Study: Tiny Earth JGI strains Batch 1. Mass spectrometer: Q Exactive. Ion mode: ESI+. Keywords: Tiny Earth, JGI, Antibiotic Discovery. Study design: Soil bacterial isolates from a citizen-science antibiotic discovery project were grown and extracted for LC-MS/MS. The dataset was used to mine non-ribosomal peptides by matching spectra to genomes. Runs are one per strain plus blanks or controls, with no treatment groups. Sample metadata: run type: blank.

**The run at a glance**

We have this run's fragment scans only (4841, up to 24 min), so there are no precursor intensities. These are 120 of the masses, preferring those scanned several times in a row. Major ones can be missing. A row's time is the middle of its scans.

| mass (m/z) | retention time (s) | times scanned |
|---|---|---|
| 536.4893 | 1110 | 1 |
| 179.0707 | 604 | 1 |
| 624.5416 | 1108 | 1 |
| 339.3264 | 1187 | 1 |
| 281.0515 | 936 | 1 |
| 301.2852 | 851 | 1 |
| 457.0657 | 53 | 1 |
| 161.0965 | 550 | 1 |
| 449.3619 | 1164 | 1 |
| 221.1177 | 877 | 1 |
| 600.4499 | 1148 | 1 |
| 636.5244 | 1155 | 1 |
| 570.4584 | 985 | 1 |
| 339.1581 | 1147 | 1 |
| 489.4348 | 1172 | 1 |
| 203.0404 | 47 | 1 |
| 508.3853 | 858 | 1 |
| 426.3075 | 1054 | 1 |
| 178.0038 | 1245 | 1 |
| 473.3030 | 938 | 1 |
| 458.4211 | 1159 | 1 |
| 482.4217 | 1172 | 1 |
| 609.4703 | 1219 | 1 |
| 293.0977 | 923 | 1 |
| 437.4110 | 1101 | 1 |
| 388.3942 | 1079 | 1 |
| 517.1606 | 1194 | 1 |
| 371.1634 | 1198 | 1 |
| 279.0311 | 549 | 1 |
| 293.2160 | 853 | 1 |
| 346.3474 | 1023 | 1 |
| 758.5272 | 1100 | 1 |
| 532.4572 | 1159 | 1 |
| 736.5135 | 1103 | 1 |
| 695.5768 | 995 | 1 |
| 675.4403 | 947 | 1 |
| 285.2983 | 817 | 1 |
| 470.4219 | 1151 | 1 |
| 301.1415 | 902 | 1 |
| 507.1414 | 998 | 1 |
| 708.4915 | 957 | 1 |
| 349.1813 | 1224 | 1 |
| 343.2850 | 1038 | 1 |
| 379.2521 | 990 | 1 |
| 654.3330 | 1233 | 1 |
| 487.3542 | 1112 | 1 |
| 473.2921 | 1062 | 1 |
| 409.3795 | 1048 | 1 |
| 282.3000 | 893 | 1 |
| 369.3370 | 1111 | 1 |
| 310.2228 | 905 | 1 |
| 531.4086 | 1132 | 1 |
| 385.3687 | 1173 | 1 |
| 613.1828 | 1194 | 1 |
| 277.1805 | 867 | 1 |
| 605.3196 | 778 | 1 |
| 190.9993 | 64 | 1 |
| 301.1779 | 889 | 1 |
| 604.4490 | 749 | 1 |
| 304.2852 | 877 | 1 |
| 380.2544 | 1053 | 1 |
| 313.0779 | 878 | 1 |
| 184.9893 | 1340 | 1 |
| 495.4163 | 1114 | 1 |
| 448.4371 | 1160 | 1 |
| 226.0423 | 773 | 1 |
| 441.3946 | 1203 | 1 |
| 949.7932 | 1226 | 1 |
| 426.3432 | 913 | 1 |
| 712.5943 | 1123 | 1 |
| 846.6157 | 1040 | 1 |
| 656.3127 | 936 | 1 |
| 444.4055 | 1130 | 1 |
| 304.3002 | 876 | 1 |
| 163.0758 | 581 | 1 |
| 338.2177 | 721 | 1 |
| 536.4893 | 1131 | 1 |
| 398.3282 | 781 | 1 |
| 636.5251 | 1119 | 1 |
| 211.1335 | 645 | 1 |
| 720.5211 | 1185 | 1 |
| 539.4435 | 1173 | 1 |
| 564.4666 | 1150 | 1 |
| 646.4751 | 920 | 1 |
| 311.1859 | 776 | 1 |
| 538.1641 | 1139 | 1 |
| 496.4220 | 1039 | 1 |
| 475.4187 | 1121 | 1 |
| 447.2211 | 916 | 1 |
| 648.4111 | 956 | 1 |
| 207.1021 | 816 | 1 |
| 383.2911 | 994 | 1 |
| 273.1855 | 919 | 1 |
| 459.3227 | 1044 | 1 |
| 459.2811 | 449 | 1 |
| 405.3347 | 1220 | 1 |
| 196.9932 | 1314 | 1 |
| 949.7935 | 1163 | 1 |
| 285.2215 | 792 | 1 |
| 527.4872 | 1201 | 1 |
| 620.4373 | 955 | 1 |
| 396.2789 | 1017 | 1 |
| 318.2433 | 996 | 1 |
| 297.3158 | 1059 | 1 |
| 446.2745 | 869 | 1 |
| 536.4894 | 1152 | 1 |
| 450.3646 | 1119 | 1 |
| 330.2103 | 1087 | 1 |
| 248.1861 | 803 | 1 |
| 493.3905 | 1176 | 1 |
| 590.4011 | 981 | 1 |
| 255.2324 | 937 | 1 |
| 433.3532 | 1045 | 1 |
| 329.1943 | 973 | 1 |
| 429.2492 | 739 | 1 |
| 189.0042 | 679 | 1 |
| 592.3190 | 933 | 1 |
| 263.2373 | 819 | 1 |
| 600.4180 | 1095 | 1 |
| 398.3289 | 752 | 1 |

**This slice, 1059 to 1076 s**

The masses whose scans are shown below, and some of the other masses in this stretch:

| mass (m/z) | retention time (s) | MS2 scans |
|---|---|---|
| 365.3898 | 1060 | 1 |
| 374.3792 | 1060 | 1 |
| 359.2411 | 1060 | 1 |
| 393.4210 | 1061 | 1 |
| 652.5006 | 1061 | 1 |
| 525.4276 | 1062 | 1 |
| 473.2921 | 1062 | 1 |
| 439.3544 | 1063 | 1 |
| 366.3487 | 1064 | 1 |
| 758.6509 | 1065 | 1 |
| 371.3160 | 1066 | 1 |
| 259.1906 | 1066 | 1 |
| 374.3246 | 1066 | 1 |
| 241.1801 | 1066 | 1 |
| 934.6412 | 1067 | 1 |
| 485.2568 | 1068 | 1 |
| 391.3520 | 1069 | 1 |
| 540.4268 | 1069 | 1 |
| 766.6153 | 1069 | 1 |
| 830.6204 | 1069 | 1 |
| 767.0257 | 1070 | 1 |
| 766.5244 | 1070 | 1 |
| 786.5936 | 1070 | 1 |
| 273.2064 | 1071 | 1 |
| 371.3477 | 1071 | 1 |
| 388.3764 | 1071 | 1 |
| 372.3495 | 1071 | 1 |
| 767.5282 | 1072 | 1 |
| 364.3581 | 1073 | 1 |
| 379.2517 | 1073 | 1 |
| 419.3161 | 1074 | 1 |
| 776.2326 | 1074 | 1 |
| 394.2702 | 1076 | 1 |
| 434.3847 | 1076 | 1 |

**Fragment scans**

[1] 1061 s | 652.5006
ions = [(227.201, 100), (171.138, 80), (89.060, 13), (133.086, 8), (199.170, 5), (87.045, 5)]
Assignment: Tentatively CCCCCCCCCCCC(=O)OCCOCCOCCOCCOCCOCCOCCOC(=O)CCCCCCC or a related isomer (C34H66O10, [M+NH4]+). Confidence 0.52. Class: Fatty Acyls.
Fragment ions: 87.045: C4H7O2+; 171.138: C10H19O2+; 199.170: C12H23O2+; 227.201: C14H27O2+

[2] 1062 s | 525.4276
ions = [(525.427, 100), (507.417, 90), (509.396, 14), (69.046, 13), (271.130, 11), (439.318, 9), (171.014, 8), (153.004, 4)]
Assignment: Formula C30H56N2O5 ([M+H]+), rings plus double bonds: 4. No structure assigned.
Fragment ions: 69.046: C3H5N2+; 271.130: C12H19N2O5+; 439.318: C24H43N2O5+ (C6H14 lost); 507.417: C30H55N2O4+ (H2O lost); 509.396: C29H53N2O5+ (CH4 lost); 525.427: C30H57N2O5+ (precursor)

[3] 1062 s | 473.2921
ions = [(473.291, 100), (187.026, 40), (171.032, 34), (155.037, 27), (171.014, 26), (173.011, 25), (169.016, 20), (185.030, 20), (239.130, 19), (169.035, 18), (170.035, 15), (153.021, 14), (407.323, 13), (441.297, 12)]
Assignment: Unknown.

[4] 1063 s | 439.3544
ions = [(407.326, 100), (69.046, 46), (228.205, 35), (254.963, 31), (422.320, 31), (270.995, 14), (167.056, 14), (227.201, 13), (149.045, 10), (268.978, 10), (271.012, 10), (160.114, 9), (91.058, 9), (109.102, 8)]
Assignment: Low-mass fragments fit 109.102 C8H13+, 69.046 C3H5N2+.

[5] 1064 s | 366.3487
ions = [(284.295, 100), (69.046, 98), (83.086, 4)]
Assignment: Ranked ion formulas (unconfirmed): C22H44N3O+ 0.87. The first would be C22H43N3O as [M+H]+. If C22H44N3O+: peaks explained: 284.295 C18H38NO+, 83.086 C6H11+, 69.046 C3H5N2+.

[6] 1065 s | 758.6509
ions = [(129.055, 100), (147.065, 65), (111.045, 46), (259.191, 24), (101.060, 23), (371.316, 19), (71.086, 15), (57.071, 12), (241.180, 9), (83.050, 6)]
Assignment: Likely Di(2-ethylhexyl) adipate, CCCCC(CC)COC(=O)CCCCC(=O)OCC(CC)CCCC (C22H42O4, [2M+NH4]+). Confidence 0.80. Class: Fatty Acyls. Another ion of the same compound would help confirm this.
Fragment ions: 57.071: C4H9+; 71.086: C5H11+; 83.050: C5H7O+; 101.060: C5H9O2+; 111.045: C6H7O2+; 129.055: C6H9O3+; 147.065: C6H11O4+; 241.180: C14H25O3+; 259.191: C14H27O4+; 371.316: C22H43O4+

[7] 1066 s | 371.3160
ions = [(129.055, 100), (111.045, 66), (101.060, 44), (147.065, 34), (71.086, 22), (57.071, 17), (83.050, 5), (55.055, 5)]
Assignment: Level 2: Di(2-ethylhexyl) adipate | C22H42O4 | [M+H]+ | CCCCC(CC)COC(=O)CCCCC(=O)OCC(CC)CCCC.
Fragment ions: 55.055: C4H7+; 57.071: C4H9+; 71.086: C5H11+; 83.050: C5H7O+; 101.060: C5H9O2+; 111.045: C6H7O2+; 129.055: C6H9O3+; 147.065: C6H11O4+

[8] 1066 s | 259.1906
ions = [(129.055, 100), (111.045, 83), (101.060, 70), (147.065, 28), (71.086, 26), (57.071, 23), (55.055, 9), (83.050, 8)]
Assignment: Composition C14H27O4+; not identified further. Confidence 1.00.
Fragment ions: 55.055: C4H7+; 57.071: C4H9+; 71.086: C5H11+ (C9H16O4 lost); 83.050: C5H7O+ (C9H20O3 lost); 101.060: C5H9O2+ (C9H18O2 lost); 111.045: C6H7O2+; 129.055: C6H9O3+ (C8H18O lost); 147.065: C6H11O4+ (C8H16 lost)

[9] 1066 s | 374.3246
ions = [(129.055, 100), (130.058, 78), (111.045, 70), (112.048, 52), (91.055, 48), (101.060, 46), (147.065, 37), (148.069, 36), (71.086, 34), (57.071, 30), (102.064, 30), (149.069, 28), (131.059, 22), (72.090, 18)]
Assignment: Low-mass fragments fit 129.055 C6H9O3+, 111.045 C6H7O2+, 101.060 C5H9O2+, 91.055 C7H7+, 71.086 C5H11+, 57.071 C4H9+.

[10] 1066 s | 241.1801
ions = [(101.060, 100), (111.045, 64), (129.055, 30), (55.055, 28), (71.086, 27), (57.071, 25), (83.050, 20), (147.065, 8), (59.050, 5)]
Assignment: Composition C14H25O3+; not identified further. Confidence 1.00.
Fragment ions: 55.055: C4H7+ (C10H18O3 lost); 57.071: C4H9+ (C10H16O3 lost); 59.050: C3H7O+ (C11H18O2 lost); 71.086: C5H11+ (C9H14O3 lost); 83.050: C5H7O+ (C9H18O2 lost); 101.060: C5H9O2+ (C9H16O lost); 111.045: C6H7O2+ (C8H18O lost); 129.055: C6H9O3+ (C8H16 lost)

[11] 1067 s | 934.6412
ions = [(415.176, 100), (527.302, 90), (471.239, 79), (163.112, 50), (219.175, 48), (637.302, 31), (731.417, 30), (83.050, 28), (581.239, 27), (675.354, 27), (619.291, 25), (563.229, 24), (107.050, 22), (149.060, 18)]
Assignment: Likely CC(C)(C)c1cc(CCC(=O)OCC(CO)(COC(=O)CCc2cc(C(C)(C)C)c(O)c(C(C)(C)C)c2)COC(=O)CCc2cc(C(C)(C)C)c(O)c(C(C)(C)C)c2)cc(C(C)(C)C)c1O (C56H84O10, [M+NH4]+). Confidence 0.75.
Structure candidates for C56H84O10 [M+NH4]+, most likely first: CC(C)(C)c1cc(CCC(=O)OCC(CO)(COC(=O)CCc2cc(C(C)(C)C)c(O)c(C(C)(C)C)c2)COC(=O)CCc2cc(C(C)(C)C)c(O)c(C(C)(C)C)c2)cc(C(C)(C)C)c1O 75%; not listed 25%
Fragment ions: 83.050: C5H7O+; 107.050: C7H7O+ hydroxybenzyl; 149.060: C9H9O2+; 163.112: C11H15O+; 219.175: C15H23O+; 415.176: C23H27O7+; 471.239: C27H35O7+; 527.302: C31H43O7+; 581.239: C32H37O10+; 637.302: C36H45O10+

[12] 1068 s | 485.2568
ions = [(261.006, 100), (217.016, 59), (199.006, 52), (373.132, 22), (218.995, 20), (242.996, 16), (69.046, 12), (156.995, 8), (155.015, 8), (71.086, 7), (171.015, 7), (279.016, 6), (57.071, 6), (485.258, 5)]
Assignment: Low-mass fragments fit 71.086 C5H11+, 69.046 C3H5N2+.

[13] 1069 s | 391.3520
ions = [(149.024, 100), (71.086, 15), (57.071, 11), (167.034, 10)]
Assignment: Low-mass fragments fit 71.086 C5H11+, 57.071 C4H9+.

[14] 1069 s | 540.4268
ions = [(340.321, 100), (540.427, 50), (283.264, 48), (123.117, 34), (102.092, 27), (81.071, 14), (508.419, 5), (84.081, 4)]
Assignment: Composition C31H58NO6+; not identified further. Confidence 0.99.
Fragment ions: 81.071: C6H9+; 84.081: C5H10N+; 102.092: C5H12NO+; 123.117: C9H15+; 283.264: C18H35O2+; 340.321: C21H42NO2+; 540.427: C31H58NO6+ (precursor)

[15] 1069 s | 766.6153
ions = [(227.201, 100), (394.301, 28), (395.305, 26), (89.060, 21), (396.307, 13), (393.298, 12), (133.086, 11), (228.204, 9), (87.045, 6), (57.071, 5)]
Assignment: Low-mass fragments fit 133.086 C6H13O3+, 89.060 C4H9O2+, 87.045 C4H7O2+.

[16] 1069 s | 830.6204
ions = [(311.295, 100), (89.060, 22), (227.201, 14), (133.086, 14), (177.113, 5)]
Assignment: Likely CCCCCCCCCCCCCCCCCC(=O)OCCOCCOCCOCCOCCOCCOCCOCCOCCOCCOCCOCCO or a close isomer (C42H84O14, [M+NH4]+). Confidence 0.72.
Fragment ions: 89.060: C4H9O2+; 133.086: C6H13O3+; 177.113: C8H17O4+; 227.201: C14H27O2+; 311.295: C20H39O2+

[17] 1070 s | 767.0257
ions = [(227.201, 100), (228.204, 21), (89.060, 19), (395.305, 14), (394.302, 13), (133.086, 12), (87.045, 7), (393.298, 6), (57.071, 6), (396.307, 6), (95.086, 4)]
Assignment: Low-mass fragments fit 133.086 C6H13O3+, 89.060 C4H9O2+, 87.045 C4H7O2+, 57.071 C4H9+.

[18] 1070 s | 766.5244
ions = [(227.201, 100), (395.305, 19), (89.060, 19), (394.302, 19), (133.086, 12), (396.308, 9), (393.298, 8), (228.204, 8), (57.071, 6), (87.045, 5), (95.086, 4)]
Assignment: Low-mass fragments fit 133.086 C6H13O3+, 89.060 C4H9O2+, 87.045 C4H7O2+.

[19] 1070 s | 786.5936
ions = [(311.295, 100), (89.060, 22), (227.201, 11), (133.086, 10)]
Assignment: Tentatively CCCCCCCCCCCCCCCCCC(=O)OCCOCCOCCOCCOCCOCCOCCOCCOCCOCCOCCO or a related isomer (C40H80O13, [M+NH4]+). Confidence 0.67.
Fragment ions: 89.060: C4H9O2+; 133.086: C6H13O3+; 227.201: C14H27O2+; 311.295: C20H39O2+

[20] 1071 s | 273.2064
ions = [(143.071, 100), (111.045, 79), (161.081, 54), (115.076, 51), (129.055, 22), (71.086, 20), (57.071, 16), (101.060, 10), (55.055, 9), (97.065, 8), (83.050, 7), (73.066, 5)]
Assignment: C15H29O4+; most likely C15H28O4 as [M+H]+. No structure assigned. Confidence 0.98.
Fragment ions: 55.055: C4H7+; 57.071: C4H9+; 71.086: C5H11+; 73.066: C4H9O+; 83.050: C5H7O+ (C10H22O3 lost); 97.065: C6H9O+ (C9H20O3 lost); 101.060: C5H9O2+ (C10H20O2 lost); 111.045: C6H7O2+; 115.076: C6H11O2+ (C9H18O2 lost); 129.055: C6H9O3+ (C9H20O lost); 143.071: C7H11O3+ (C8H18O lost); 161.081: C7H13O4+ (C8H16 lost)

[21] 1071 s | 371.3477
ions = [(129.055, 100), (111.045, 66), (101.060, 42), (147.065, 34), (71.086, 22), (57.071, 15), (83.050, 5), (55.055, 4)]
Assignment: Low-mass fragments fit 129.055 C6H9O3+, 111.045 C6H7O2+, 101.060 C5H9O2+, 71.086 C5H11+, 57.071 C4H9+.

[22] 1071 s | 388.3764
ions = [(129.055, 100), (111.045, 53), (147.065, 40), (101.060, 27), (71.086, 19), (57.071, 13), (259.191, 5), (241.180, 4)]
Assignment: Low-mass fragments fit 129.055 C6H9O3+, 111.045 C6H7O2+, 101.060 C5H9O2+, 71.086 C5H11+.

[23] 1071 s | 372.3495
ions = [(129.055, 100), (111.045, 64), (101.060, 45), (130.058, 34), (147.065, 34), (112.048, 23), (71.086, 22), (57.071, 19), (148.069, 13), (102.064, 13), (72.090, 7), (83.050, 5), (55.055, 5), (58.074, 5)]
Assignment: Low-mass fragments fit 129.055 C6H9O3+, 111.045 C6H7O2+, 101.060 C5H9O2+, 83.050 C5H7O+, 71.086 C5H11+, 57.071 C4H9+, 55.055 C4H7+.

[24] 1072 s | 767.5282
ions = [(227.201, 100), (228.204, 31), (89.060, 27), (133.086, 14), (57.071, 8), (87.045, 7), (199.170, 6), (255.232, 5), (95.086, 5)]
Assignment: Low-mass fragments fit 133.086 C6H13O3+, 95.086 C7H11+, 89.060 C4H9O2+, 87.045 C4H7O2+, 57.071 C4H9+.

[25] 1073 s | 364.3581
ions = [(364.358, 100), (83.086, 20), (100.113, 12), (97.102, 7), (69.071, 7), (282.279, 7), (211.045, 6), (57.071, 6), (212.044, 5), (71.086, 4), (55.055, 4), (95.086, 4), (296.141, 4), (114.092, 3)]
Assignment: C24H46NO+; most likely C24H45NO as [M+H]+. No structure assigned. Confidence 0.71.
Fragment ions: 55.055: C4H7+; 57.071: C4H9+; 69.071: C5H9+; 71.086: C5H11+; 83.086: C6H11+; 95.086: C7H11+; 97.102: C7H13+; 100.113: C6H14N+; 114.092: C6H12NO+; 282.279: C18H36NO+ (C6H10 lost); 364.358: C24H46NO+ (precursor)

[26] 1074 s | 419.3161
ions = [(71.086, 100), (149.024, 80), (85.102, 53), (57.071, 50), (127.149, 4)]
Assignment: The ion is best explained as C26H43O4+.
Fragment ions: 57.071: C4H9+; 71.086: C5H11+; 85.102: C6H13+; 127.149: C9H19+; 149.024: C8H5O3+

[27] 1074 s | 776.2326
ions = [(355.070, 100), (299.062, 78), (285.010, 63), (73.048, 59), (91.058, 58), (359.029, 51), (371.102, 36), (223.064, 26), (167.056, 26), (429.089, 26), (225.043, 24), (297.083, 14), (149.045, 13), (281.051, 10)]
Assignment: Low-mass fragments fit 149.045 C5H9O5+.

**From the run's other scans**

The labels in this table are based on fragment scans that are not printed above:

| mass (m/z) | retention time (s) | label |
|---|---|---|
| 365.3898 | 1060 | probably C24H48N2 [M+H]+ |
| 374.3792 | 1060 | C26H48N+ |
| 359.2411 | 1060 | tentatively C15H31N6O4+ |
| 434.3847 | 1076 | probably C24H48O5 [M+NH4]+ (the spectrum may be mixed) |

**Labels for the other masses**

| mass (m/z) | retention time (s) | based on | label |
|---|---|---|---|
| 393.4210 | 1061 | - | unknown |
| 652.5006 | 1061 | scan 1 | tentatively CCCCCCCCCCCC(=O)OCCOCCOCCOCCOCCOCCOCCOC(=O)CCCCCCC or an isomer, C34H66O10 [M+NH4]+, usually a lab contaminant |
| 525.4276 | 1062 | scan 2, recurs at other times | probably C30H56N2O5 [M+H]+ (perhaps background, or a peak's tail) |
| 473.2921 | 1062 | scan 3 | unknown |
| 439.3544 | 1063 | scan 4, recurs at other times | unknown (perhaps background, or a peak's tail) |
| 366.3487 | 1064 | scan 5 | unknown |
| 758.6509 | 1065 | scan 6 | likely Di(2-ethylhexyl) adipate, C22H42O4 [2M+NH4]+, usually a lab contaminant |
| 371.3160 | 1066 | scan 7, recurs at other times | putatively Di(2-ethylhexyl) adipate, C22H42O4 [M+H]+, usually a lab contaminant (perhaps background, or a peak's tail) |
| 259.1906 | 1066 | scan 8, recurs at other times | C14H27O4+ (perhaps background, or a peak's tail) |
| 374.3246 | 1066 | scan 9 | unknown |
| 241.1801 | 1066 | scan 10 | C14H25O3+ |
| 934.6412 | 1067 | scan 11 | likely CC(C)(C)c1cc(CCC(=O)OCC(CO)(COC(=O)CCc2cc(C(C)(C)C)c(O)c(C(C)(C)C)c2)COC(=O)CCc2cc(C(C)(C)C)c(O)c(C(C)(C)C)c2)cc(C(C)(C)C)c1O, C56H84O10 [M+NH4]+, usually a lab contaminant |
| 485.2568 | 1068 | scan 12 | unknown |
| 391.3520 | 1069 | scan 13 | unknown |
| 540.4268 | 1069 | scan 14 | C31H58NO6+ |
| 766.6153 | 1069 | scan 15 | unknown |
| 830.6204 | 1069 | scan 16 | likely CCCCCCCCCCCCCCCCCC(=O)OCCOCCOCCOCCOCCOCCOCCOCCOCCOCCOCCOCCO or an isomer, C42H84O14 [M+NH4]+, usually a lab contaminant |
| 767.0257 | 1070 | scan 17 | unknown |
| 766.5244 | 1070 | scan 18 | unknown |
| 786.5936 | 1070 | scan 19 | tentatively CCCCCCCCCCCCCCCCCC(=O)OCCOCCOCCOCCOCCOCCOCCOCCOCCOCCOCCO or an isomer, C40H80O13 [M+NH4]+, usually a lab contaminant |
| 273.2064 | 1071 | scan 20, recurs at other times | probably C15H28O4 [M+H]+ (perhaps background, or a peak's tail) |
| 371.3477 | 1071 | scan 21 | unknown |
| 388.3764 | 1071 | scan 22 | unknown |
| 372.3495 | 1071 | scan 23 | unknown |
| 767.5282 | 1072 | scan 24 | unknown |
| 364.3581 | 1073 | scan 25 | probably C24H45NO [M+H]+ |
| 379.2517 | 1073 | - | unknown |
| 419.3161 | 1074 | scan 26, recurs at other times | C26H43O4+ (perhaps background, or a peak's tail) |
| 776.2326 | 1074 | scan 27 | unknown |
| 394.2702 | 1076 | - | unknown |